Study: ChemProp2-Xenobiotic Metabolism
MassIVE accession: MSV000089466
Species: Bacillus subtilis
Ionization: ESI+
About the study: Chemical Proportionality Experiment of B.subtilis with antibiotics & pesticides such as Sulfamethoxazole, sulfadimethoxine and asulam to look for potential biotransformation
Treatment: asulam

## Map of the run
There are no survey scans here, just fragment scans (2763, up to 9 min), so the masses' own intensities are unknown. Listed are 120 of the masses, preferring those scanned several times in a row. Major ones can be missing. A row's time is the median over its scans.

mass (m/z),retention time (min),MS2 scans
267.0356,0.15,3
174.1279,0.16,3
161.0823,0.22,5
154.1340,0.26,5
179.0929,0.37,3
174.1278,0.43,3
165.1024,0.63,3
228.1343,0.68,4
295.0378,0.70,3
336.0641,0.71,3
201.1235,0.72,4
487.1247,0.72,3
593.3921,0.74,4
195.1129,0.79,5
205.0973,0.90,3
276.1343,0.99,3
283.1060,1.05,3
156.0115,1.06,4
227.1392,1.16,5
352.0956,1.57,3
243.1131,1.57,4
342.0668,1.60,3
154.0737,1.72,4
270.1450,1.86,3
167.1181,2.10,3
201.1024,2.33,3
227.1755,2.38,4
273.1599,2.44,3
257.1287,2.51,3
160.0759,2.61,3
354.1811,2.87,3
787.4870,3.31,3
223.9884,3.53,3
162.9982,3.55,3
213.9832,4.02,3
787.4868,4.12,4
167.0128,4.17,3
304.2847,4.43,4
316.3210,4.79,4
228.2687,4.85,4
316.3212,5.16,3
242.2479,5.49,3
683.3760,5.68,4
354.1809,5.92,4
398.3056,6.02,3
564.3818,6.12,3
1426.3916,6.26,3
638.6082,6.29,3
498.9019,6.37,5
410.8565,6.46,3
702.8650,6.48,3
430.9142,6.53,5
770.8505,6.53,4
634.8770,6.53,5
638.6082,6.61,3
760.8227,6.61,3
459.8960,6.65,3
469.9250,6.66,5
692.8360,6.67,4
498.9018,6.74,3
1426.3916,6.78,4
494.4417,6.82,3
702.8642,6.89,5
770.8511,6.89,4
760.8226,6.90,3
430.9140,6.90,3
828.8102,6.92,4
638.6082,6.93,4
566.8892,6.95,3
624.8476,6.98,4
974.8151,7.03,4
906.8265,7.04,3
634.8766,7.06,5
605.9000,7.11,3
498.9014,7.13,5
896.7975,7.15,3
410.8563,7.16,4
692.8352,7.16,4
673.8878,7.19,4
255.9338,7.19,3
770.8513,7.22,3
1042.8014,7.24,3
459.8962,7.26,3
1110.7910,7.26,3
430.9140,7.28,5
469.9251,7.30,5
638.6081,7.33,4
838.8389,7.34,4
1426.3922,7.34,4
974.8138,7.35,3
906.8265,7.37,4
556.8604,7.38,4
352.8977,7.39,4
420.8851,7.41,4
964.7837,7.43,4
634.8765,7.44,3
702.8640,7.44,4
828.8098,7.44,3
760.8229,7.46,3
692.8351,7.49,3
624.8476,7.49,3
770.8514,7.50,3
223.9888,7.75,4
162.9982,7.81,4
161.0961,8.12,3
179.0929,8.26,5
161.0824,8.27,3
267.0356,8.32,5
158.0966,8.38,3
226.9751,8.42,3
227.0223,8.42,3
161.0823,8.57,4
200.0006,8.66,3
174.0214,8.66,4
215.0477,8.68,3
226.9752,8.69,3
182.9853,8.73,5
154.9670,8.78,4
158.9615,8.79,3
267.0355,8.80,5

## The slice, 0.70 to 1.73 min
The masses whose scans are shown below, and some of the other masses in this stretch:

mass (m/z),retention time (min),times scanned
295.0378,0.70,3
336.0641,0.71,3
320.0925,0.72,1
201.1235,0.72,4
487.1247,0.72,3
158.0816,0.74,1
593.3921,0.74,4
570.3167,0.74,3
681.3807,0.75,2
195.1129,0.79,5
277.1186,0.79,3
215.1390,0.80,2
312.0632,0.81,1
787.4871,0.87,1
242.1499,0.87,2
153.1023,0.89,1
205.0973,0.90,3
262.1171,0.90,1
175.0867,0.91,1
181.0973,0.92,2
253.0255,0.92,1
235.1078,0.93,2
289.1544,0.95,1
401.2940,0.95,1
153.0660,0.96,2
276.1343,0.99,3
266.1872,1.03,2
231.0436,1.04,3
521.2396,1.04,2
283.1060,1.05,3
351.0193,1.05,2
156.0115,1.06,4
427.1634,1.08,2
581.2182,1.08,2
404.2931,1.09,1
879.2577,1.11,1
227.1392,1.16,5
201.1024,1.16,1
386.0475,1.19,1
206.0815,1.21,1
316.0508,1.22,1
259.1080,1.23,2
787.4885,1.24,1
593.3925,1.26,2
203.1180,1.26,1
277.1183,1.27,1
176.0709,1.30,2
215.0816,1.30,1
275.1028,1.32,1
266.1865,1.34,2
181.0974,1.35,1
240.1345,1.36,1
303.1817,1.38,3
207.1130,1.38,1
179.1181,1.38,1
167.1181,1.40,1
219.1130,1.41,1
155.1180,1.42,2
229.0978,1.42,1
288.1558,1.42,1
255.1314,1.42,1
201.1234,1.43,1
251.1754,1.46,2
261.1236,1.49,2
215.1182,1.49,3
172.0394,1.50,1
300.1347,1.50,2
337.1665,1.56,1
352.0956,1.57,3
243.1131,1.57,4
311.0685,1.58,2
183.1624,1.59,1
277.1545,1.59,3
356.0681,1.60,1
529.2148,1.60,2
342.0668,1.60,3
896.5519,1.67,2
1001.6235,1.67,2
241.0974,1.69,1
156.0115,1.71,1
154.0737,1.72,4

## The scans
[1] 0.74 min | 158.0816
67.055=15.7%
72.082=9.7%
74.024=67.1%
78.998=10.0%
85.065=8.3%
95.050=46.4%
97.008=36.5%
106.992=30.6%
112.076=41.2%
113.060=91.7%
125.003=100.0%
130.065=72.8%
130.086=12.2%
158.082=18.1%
The ion is C7H12NO3+. (p = 0.98).
Peak formulas, by exact mass: 67.055 C5H7+ loss of C2H5NO3; 72.082 C4H10N+ loss of C3H2O3; 74.024 C2H4NO2+ loss of C5H8O; 85.065 C5H9O+ loss of C2H3NO2; 95.050 C6H7O+ loss of CH5NO2; 112.076 C6H10NO+ loss of CH2O2; 113.060 C6H9O2+ loss of CH3NO; 130.086 C6H12NO2+ loss of CO; 158.082 C7H12NO3+ (precursor)

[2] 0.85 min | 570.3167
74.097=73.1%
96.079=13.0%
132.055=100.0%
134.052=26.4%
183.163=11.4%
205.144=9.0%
Formula candidates: C27H50NNaO8P+ 0.33. By mass alone: 74.097 C4H12N+.

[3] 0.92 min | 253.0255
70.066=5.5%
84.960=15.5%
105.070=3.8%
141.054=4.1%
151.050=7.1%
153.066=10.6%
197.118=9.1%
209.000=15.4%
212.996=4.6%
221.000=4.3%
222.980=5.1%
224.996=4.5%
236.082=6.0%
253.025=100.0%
C8H10N2O4S, seen as [M+Na]+; assigned to Asulam, COC(=O)NS(=O)(=O)c1ccc(N)cc1. This ion alone may not settle the call. (p = 0.90).
Peak formulas, by exact mass: 70.066 C4H8N+; 105.070 C8H9+; 141.054 C7H9O3+; 151.050 C7H7N2O2+; 153.066 C7H9N2O2+ loss of CHNaO2S; 209.000 C6H6N2NaO3S+ loss of C2H4O; 221.000 C7H6N2NaO3S+ loss of CH4O; 253.025 C8H10N2NaO4S+ (precursor)

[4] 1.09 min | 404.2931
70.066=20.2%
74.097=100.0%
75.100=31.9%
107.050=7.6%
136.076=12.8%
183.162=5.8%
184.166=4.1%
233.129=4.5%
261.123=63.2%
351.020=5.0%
By mass alone: 136.076 C8H10NO+, 107.050 C7H7O+, 74.097 C4H12N+.

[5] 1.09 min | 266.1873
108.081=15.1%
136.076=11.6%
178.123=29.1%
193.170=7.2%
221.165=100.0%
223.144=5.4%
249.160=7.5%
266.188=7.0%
Ion formula probably C14H24N3O2+. (p = 0.82).
Peak formulas, by exact mass: 108.081 C7H10N+; 136.076 C8H10NO+; 178.123 C11H16NO+ loss of C3H8N2O; 193.170 C12H21N2+ loss of C2H3NO2; 221.165 C13H21N2O+ loss of CH3NO; 223.144 C12H19N2O2+ loss of C2H5N; 249.160 C14H21N2O2+ loss of NH3; 266.188 C14H24N3O2+ (precursor)

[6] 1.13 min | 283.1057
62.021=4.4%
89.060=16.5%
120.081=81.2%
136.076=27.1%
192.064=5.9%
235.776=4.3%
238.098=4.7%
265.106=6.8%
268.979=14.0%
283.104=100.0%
Likely cyclo(tyrosyl-prolyl), O=C1NC(Cc2ccc(O)cc2)C(=O)N2CCCC12 or a close isomer (C14H16N2O3, [M+Na]+). This ion alone may not settle the call. (p = 0.73).
Peak formulas, by exact mass: 120.081 C8H10N+; 136.076 C8H10NO+; 192.064 C8H11NNaO3+ loss of C6H5N; 283.104 C14H16N2NaO3+ (precursor)

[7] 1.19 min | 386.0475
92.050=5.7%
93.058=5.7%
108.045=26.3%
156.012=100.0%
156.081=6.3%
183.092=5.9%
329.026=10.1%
Ion C14H16N3O6S2+, likely [M+H]+ of C14H15N3O6S2; structure open. (p = 1.00). Likely class: Benzene and substituted derivatives.
Peak formulas, by exact mass: 92.050 C6H6N+; 108.045 C6H6NO+; 156.012 C6H6NO2S+; 156.081 C11H10N+; 183.092 C12H11N2+; 329.026 C12H13N2O5S2+ loss of C2H3NO
Candidates for C14H15N3O6S2 [M+H]+, with the chance of each: 0.24 Nc1ccc(S(=O)(=O)Nc2ccc(S(=O)(=O)NCC(=O)O)cc2)cc1; 0.03 COC(=O)NS(=O)(=O)c1ccc(NS(=O)(=O)c2ccc(N)cc2)cc1 (in silico); 0.73 not listed

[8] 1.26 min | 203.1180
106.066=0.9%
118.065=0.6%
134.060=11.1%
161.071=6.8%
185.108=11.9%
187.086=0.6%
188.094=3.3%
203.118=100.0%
The ion is C12H15N2O+. (p = 0.99).
Peak formulas, by exact mass: 106.066 C7H8N+ loss of C5H7NO; 118.065 C8H8N+ loss of C4H7NO; 134.060 C8H8NO+ loss of C4H7N; 161.071 C9H9N2O+ loss of C3H6; 185.108 C12H13N2+ loss of H2O; 187.086 C11H11N2O+ loss of CH4; 188.094 C11H12N2O+•; 203.118 C12H15N2O+ (precursor)

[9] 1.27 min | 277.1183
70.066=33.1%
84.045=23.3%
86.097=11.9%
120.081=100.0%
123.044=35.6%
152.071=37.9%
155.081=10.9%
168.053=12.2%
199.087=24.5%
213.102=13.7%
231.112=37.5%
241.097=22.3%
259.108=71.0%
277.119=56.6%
[M+H]+ of C14H16N2O4; a weak lead is JS-3, O=C1NC(Cc2ccc(O)c(O)c2)C(=O)N2CCCC12 or something close to it. (p = 0.51). Likely class: Carboxylic acids and derivatives.
Peak formulas, by exact mass: 70.066 C4H8N+; 84.045 C4H6NO+; 86.097 C5H12N+; 120.081 C8H10N+; 123.044 C7H7O2+; 152.071 C8H10NO2+; 155.081 C7H11N2O2+; 168.053 C7H8N2O3+•; 199.087 C12H11N2O+ loss of C2H6O3; 213.102 C13H13N2O+ loss of CH2O2 + H2O; 231.112 C13H15N2O2+ loss of CH2O2; 241.097 C14H13N2O2+ loss of 2 H2O; 259.108 C14H15N2O3+ loss of H2O; 277.119 C14H17N2O4+ (precursor)
Candidates for C14H16N2O4 [M+H]+, with the chance of each: 0.29 JS-3, O=C1NC(Cc2ccc(O)c(O)c2)C(=O)N2CCCC12; 0.71 not listed

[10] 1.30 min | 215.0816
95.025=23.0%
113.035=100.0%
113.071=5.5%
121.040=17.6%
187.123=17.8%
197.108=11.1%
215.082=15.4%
Ion C12H11N2O2+, likely [M+H]+ of C12H10N2O2; structure open. (p = 0.91).
Peak formulas, by exact mass: 95.025 C4H3N2O+; 113.035 C4H5N2O2+; 121.040 C6H5N2O+ loss of C6H6O; 215.082 C12H11N2O2+ (precursor)
Candidates for C12H10N2O2 [M+H]+, with the chance of each: 0.16 O=C(C=Cc1ccc(O)cc1)c1cnc[nH]1 (in silico); 0.84 not listed

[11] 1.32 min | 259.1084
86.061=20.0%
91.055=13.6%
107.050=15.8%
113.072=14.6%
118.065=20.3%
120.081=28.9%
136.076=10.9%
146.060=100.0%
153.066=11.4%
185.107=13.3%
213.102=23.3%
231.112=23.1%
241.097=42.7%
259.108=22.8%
Ion C14H15N2O3+, likely [M+H]+ of C14H14N2O3; structure open. (p = 0.79).
Peak formulas, by exact mass: 86.061 C4H8NO+; 91.055 C7H7+; 107.050 C7H7O+; 113.072 C5H9N2O+; 118.065 C8H8N+; 120.081 C8H10N+; 136.076 C8H10NO+; 146.060 C9H8NO+; 153.066 C7H9N2O2+; 185.107 C12H13N2+ loss of C2H2O3; 213.102 C13H13N2O+ loss of CH2O2; 241.097 C14H13N2O2+ loss of H2O; 259.108 C14H15N2O3+ (precursor)

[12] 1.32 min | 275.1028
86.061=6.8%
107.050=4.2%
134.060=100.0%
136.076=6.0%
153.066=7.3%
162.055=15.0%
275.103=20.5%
Ion C14H15N2O4+, likely [M+H]+ of C14H14N2O4; structure open. (p = 0.89).
Peak formulas, by exact mass: 86.061 C4H8NO+; 107.050 C7H7O+; 134.060 C8H8NO+; 136.076 C8H10NO+; 153.066 C7H9N2O2+; 162.055 C9H8NO2+; 275.103 C14H15N2O4+ (precursor)
Candidates for C14H14N2O4 [M+H]+, with the chance of each: 0.16 O=C1NC(=Cc2ccc(O)cc2)C(=O)N2CC(O)CC12 (in silico); 0.03 O=C1NC(=Cc2ccc(O)cc2)C(=O)N2CCC(O)C12 (in silico); 0.81 not listed

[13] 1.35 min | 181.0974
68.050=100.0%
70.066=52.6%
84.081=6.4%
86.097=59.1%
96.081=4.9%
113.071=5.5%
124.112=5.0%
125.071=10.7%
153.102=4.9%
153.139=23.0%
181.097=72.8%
The ion is C9H13N2O2+. (p = 0.97).
Peak formulas, by exact mass: 68.050 C4H6N+; 70.066 C4H8N+; 84.081 C5H10N+ loss of C4H3NO2; 96.081 C6H10N+ loss of C3H3NO2; 113.071 C5H9N2O+ loss of C4H4O; 125.071 C6H9N2O+ loss of C3H4O; 153.102 C8H13N2O+ loss of CO; 181.097 C9H13N2O2+ (precursor)

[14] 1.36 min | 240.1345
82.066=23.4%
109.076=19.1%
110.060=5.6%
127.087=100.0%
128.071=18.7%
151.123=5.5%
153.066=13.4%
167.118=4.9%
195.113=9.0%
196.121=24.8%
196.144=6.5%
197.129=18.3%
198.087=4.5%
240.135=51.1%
Ion formula probably C11H18N3O3+. (p = 0.64).
Peak formulas, by exact mass: 82.066 C5H8N+; 109.076 C6H9N2+; 110.060 C6H8NO+; 127.087 C6H11N2O+; 128.071 C6H10NO2+; 151.123 C9H15N2+ loss of C2H3NO3; 153.066 C7H9N2O2+ loss of C4H9NO; 167.118 C9H15N2O+ loss of C2H3NO2; 195.113 C10H15N2O2+ loss of CH3NO; 196.121 C10H16N2O2+•; 196.144 C10H18N3O+ loss of CO2; 197.129 C10H17N2O2+ loss of HNCO; 198.087 C8H12N3O3+ loss of C3H6; 240.135 C11H18N3O3+ (precursor)

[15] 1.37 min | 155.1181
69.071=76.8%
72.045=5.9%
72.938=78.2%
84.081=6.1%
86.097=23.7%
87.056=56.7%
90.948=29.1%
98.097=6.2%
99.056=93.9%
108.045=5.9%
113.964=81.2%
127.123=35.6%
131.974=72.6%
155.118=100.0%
Ion C8H15N2O+, likely [M+H]+ of C8H14N2O; structure open. (p = 0.72).
Peak formulas, by exact mass: 69.071 C5H9+ loss of C3H6N2O; 72.045 C3H6NO+ loss of C5H9N; 84.081 C5H10N+ loss of C3H5NO; 86.097 C5H12N+ loss of C3H3NO; 87.056 C3H7N2O+ loss of C5H8; 98.097 C6H12N+ loss of C2H3NO; 99.056 C4H7N2O+ loss of C4H8; 127.123 C7H15N2+ loss of CO; 155.118 C8H15N2O+ (precursor)

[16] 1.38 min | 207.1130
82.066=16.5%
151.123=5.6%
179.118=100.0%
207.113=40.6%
The ion is C11H15N2O2+. (p = 0.99).
Peak formulas, by exact mass: 82.066 C5H8N+; 151.123 C9H15N2+ loss of C2O2; 179.118 C10H15N2O+ loss of CO; 207.113 C11H15N2O2+ (precursor)
Candidates for C11H16N2O3 [M+H-H2O]+, with the chance of each: 0.13 O=C(O)C1CCCN1C(=O)C1=NCCCC1 (in silico); 0.87 not listed

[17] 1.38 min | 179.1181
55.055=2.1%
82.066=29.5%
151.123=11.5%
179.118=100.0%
The ion is C10H15N2O+. (p = 0.99).
Peak formulas, by exact mass: 55.055 C4H7+; 82.066 C5H8N+ loss of C5H7NO; 151.123 C9H15N2+ loss of CO; 179.118 C10H15N2O+ (precursor)

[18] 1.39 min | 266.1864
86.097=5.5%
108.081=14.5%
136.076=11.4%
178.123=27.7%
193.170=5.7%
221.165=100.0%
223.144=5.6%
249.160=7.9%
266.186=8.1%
Ion formula probably C14H24N3O2+. (p = 0.82).
Peak formulas, by exact mass: 86.097 C5H12N+; 108.081 C7H10N+; 136.076 C8H10NO+; 178.123 C11H16NO+ loss of C3H8N2O; 193.170 C12H21N2+ loss of C2H3NO2; 221.165 C13H21N2O+ loss of CH3NO; 223.144 C12H19N2O2+ loss of C2H5N; 249.160 C14H21N2O2+ loss of NH3; 266.186 C14H24N3O2+ (precursor)

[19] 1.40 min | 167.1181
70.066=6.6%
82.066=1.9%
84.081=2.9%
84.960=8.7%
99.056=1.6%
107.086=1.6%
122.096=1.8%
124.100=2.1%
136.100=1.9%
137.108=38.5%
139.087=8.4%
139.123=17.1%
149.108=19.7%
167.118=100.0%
The ion is C9H15N2O+. (p = 0.99).
Peak formulas, by exact mass: 70.066 C4H8N+ loss of C5H7NO; 82.066 C5H8N+ loss of C4H7NO; 84.081 C5H10N+ loss of C4H5NO; 99.056 C4H7N2O+ loss of C5H8; 107.086 C8H11+ loss of CH4N2O; 122.096 C8H12N+ loss of CH3NO; 137.108 C8H13N2+ loss of CH2O; 139.087 C7H11N2O+ loss of C2H4; 139.123 C8H15N2+ loss of CO; 149.108 C9H13N2+ loss of H2O; 167.118 C9H15N2O+ (precursor)

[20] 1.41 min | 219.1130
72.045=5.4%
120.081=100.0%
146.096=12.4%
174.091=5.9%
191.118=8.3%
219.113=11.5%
The ion is C12H15N2O2+. (p = 1.00).
Peak formulas, by exact mass: 72.045 C3H6NO+; 120.081 C8H10N+ loss of C4H5NO2; 146.096 C10H12N+ loss of C2H3NO2; 174.091 C11H12NO+ loss of CH3NO; 191.118 C11H15N2O+ loss of CO; 219.113 C12H15N2O2+ (precursor)
Candidates for C12H14N2O2 [M+H]+, with the chance of each: 0.46 Cyclo(L-Phe-Ala), CC1NC(=O)C(Cc2ccccc2)NC1=O; 0.54 not listed

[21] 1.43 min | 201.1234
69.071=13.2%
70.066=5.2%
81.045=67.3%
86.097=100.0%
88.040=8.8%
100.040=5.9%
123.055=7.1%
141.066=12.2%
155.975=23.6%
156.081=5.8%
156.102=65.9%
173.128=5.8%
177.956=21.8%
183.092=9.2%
The ion is C9H17N2O3+. (p = 0.96).
Peak formulas, by exact mass: 69.071 C5H9+; 70.066 C4H8N+; 81.045 C4H5N2+; 86.097 C5H12N+; 88.040 C3H6NO2+; 100.040 C4H6NO2+; 123.055 C6H7N2O+; 141.066 C6H9N2O2+ loss of C3H8O; 156.102 C8H14NO2+ loss of CH3NO; 173.128 C8H17N2O2+ loss of CO

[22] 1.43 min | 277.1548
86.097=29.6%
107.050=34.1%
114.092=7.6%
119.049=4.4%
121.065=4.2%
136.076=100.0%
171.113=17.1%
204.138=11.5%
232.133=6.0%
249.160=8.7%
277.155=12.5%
C15H20N2O3, seen as [M+H]+. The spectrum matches Cyclo(Tyr-Leu), CC(C)CC1NC(=O)C(Cc2ccc(O)cc2)NC1=O (MSI level 2). Stereochemistry is not determined.
Peak formulas, by exact mass: 86.097 C5H12N+; 107.050 C7H7O+; 114.092 C6H12NO+; 119.049 C8H7O+; 121.065 C8H9O+; 136.076 C8H10NO+; 171.113 C8H15N2O2+; 204.138 C13H18NO+ loss of C2H3NO2; 232.133 C14H18NO2+ loss of CH3NO; 249.160 C14H21N2O2+ loss of CO; 277.155 C15H21N2O3+ (precursor)

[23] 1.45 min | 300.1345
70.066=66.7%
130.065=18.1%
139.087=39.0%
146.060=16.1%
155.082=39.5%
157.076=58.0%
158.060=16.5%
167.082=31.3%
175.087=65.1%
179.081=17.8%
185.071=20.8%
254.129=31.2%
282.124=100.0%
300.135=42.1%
[M+H]+ of C16H17N3O3; a weak lead is O=C1C2CC3(O)c4ccccc4NC3N2C(=O)C2CCCN12 or something close to it. (p = 0.53).
Peak formulas, by exact mass: 70.066 C4H8N+; 130.065 C9H8N+; 139.087 C7H11N2O+; 146.060 C9H8NO+; 155.082 C7H11N2O2+; 157.076 C10H9N2+; 158.060 C10H8NO+; 167.082 C8H11N2O2+; 175.087 C10H11N2O+; 179.081 C9H11N2O2+; 185.071 C11H9N2O+; 254.129 C15H16N3O+ loss of CH2O2; 282.124 C16H16N3O2+ loss of H2O; 300.135 C16H18N3O3+ (precursor)

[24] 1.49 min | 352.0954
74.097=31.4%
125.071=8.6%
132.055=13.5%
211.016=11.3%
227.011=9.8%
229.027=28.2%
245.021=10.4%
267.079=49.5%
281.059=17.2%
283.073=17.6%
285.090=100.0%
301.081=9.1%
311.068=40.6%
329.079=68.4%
Probably not a sample metabolite as such: iron adduct ion, FeC14H22N3O4+. (p = 0.89)

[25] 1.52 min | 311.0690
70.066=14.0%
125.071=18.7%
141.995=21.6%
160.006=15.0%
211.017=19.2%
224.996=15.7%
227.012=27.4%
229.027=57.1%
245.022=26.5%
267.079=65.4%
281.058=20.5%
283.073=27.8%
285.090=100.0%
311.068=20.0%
Probably not a sample metabolite as such: iron adduct ion, FeC12H19N2O4+. (p = 0.78)

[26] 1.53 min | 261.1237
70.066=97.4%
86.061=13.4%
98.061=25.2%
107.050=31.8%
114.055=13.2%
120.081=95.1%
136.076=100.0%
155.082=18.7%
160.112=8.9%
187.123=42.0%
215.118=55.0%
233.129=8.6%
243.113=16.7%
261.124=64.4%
Likely cyclo(tyrosyl-prolyl), O=C1NC(Cc2ccc(O)cc2)C(=O)N2CCCC12 or a close isomer (C14H16N2O3, [M+H]+). (p = 0.88).
Peak formulas, by exact mass: 70.066 C4H8N+; 86.061 C4H8NO+; 98.061 C5H8NO+; 107.050 C7H7O+; 114.055 C5H8NO2+; 120.081 C8H10N+; 136.076 C8H10NO+; 155.082 C7H11N2O2+; 160.112 C11H14N+; 187.123 C12H15N2+ loss of C2H2O3; 215.118 C13H15N2O+ loss of CH2O2; 233.129 C13H17N2O2+ loss of CO; 243.113 C14H15N2O2+ loss of H2O; 261.124 C14H17N2O3+ (precursor)

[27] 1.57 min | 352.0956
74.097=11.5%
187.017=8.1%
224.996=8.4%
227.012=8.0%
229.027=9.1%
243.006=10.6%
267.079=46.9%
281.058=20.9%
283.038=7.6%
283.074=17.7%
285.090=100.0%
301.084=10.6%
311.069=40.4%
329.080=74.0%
Probably not a sample metabolite as such: iron adduct ion, FeC14H22N3O4+. (p = 0.89)

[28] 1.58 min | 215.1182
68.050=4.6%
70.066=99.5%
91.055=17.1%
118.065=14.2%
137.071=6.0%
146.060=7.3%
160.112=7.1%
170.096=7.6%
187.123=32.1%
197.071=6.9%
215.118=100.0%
Ion C13H15N2O+, likely [M+H]+ of C13H14N2O; structure open. (p = 0.76).
Peak formulas, by exact mass: 68.050 C4H6N+; 70.066 C4H8N+; 91.055 C7H7+; 118.065 C8H8N+ loss of C5H7NO; 137.071 C7H9N2O+ loss of C6H6; 146.060 C9H8NO+ loss of C4H7N; 160.112 C11H14N+ loss of C2HNO; 170.096 C12H12N+ loss of CH3NO; 187.123 C12H15N2+ loss of CO; 215.118 C13H15N2O+ (precursor)
Candidates for C13H14N2O [M+H]+, with the chance of each: 0.09 C#Cc1ccccc1NC(=O)C1CCCN1 (in silico); 0.04 O=C1NC(=Cc2ccccc2)N2CCCC12 (in silico); 0.87 not listed

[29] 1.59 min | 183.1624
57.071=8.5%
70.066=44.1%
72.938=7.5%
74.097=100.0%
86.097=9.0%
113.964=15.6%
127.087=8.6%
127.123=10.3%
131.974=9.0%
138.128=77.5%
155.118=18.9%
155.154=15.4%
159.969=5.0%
By mass alone: 155.154 C9H19N2+, 138.128 C9H16N+, 127.123 C7H15N2+, 86.097 C5H12N+.

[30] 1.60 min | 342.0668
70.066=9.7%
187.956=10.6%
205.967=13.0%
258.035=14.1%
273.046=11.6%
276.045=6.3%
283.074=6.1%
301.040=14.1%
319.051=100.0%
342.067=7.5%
Reads as metal adduct ion. (p = 0.69)

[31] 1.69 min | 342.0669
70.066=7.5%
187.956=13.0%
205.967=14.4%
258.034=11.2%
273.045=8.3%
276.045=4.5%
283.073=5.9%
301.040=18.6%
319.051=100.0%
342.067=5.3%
Reads as metal adduct ion. (p = 0.69)

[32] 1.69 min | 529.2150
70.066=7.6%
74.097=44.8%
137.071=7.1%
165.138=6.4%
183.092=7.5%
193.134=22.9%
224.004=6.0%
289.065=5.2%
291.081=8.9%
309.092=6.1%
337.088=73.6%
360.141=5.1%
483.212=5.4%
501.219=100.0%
By mass alone: 137.071 C7H9N2O+, 74.097 C4H12N+, 70.066 C4H8N+.

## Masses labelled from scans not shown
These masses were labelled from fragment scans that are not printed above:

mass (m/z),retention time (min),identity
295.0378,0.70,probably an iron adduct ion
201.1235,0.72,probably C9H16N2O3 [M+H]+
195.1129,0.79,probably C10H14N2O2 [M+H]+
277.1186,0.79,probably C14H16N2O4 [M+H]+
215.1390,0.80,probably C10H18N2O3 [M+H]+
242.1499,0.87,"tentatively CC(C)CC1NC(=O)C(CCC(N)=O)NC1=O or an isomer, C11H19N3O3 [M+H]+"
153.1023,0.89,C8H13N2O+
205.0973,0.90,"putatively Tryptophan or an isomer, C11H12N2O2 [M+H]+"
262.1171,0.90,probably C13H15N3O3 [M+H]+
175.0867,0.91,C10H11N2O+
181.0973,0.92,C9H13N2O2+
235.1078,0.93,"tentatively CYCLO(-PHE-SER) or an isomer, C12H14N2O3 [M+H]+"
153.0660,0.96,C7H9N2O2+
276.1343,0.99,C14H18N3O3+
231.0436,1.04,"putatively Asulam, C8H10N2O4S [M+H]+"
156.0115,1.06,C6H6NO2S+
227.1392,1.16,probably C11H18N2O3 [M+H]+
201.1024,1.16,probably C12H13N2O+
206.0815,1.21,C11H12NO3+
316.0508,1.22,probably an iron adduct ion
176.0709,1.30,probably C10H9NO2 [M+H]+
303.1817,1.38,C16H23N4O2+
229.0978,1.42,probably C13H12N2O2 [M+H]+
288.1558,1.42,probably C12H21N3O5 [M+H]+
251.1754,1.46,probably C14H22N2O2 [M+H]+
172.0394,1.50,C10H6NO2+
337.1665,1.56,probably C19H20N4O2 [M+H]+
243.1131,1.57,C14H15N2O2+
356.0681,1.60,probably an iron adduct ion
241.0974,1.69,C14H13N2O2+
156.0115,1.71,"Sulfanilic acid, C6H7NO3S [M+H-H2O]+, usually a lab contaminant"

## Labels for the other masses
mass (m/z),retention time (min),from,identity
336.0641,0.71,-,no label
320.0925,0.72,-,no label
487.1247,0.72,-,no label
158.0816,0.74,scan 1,C7H12NO3+
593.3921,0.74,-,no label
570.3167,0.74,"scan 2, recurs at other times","no label (perhaps background, or a peak's tail)"
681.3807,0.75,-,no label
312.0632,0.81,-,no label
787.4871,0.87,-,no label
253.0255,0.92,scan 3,"likely Asulam, C8H10N2O4S [M+Na]+"
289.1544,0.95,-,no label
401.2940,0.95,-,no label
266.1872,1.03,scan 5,tentatively C14H24N3O2+
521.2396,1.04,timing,probably [2M+H]+ of the molecule that gives 283.1060 (likely cyclo(tyrosyl-prolyl) or an isomer)
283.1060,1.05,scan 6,"likely cyclo(tyrosyl-prolyl) or an isomer, C14H16N2O3 [M+Na]+"
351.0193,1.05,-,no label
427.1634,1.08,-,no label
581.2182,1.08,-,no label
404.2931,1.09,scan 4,no label
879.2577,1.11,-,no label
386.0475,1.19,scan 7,probably C14H15N3O6S2 [M+H]+
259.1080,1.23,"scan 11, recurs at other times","probably C14H14N2O3 [M+H]+ (perhaps background, or a peak's tail)"
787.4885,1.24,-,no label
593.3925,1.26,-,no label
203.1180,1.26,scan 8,C12H15N2O+
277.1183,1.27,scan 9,"tentatively JS-3 or an isomer, C14H16N2O4 [M+H]+"
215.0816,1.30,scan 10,probably C12H10N2O2 [M+H]+
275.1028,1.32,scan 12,probably C14H14N2O4 [M+H]+
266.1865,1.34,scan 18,tentatively C14H24N3O2+
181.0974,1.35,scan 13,C9H13N2O2+
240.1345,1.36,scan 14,tentatively C11H18N3O3+
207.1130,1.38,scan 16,C11H15N2O2+
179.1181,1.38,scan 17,C10H15N2O+
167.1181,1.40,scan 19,C9H15N2O+
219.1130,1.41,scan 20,C12H15N2O2+
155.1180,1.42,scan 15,probably C8H14N2O [M+H]+
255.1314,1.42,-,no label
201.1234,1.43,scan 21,C9H17N2O3+
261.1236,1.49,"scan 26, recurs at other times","likely cyclo(tyrosyl-prolyl) or an isomer, C14H16N2O3 [M+H]+ (perhaps background, or a peak's tail)"
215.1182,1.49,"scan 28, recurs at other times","probably C13H14N2O [M+H]+ (perhaps background, or a peak's tail)"
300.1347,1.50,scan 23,"tentatively O=C1C2CC3(O)c4ccccc4NC3N2C(=O)C2CCCN12 or an isomer, C16H17N3O3 [M+H]+"
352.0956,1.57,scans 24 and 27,probably an iron adduct ion
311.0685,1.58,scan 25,probably an iron adduct ion
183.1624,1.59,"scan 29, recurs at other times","no label (perhaps background, or a peak's tail)"
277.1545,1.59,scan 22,"putatively Cyclo(Tyr-Leu) or an isomer, C15H20N2O3 [M+H]+"
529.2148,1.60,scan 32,no label
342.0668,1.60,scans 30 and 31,probably a metal adduct ion
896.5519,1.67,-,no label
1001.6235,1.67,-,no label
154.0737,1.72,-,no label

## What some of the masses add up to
- At 1.05 min, 2 masses probably come from one molecule, likely cyclo(tyrosyl-prolyl) or an isomer (C14H16N2O3): 283.1060 [M+Na]+ and 521.2396 [2M+H]+.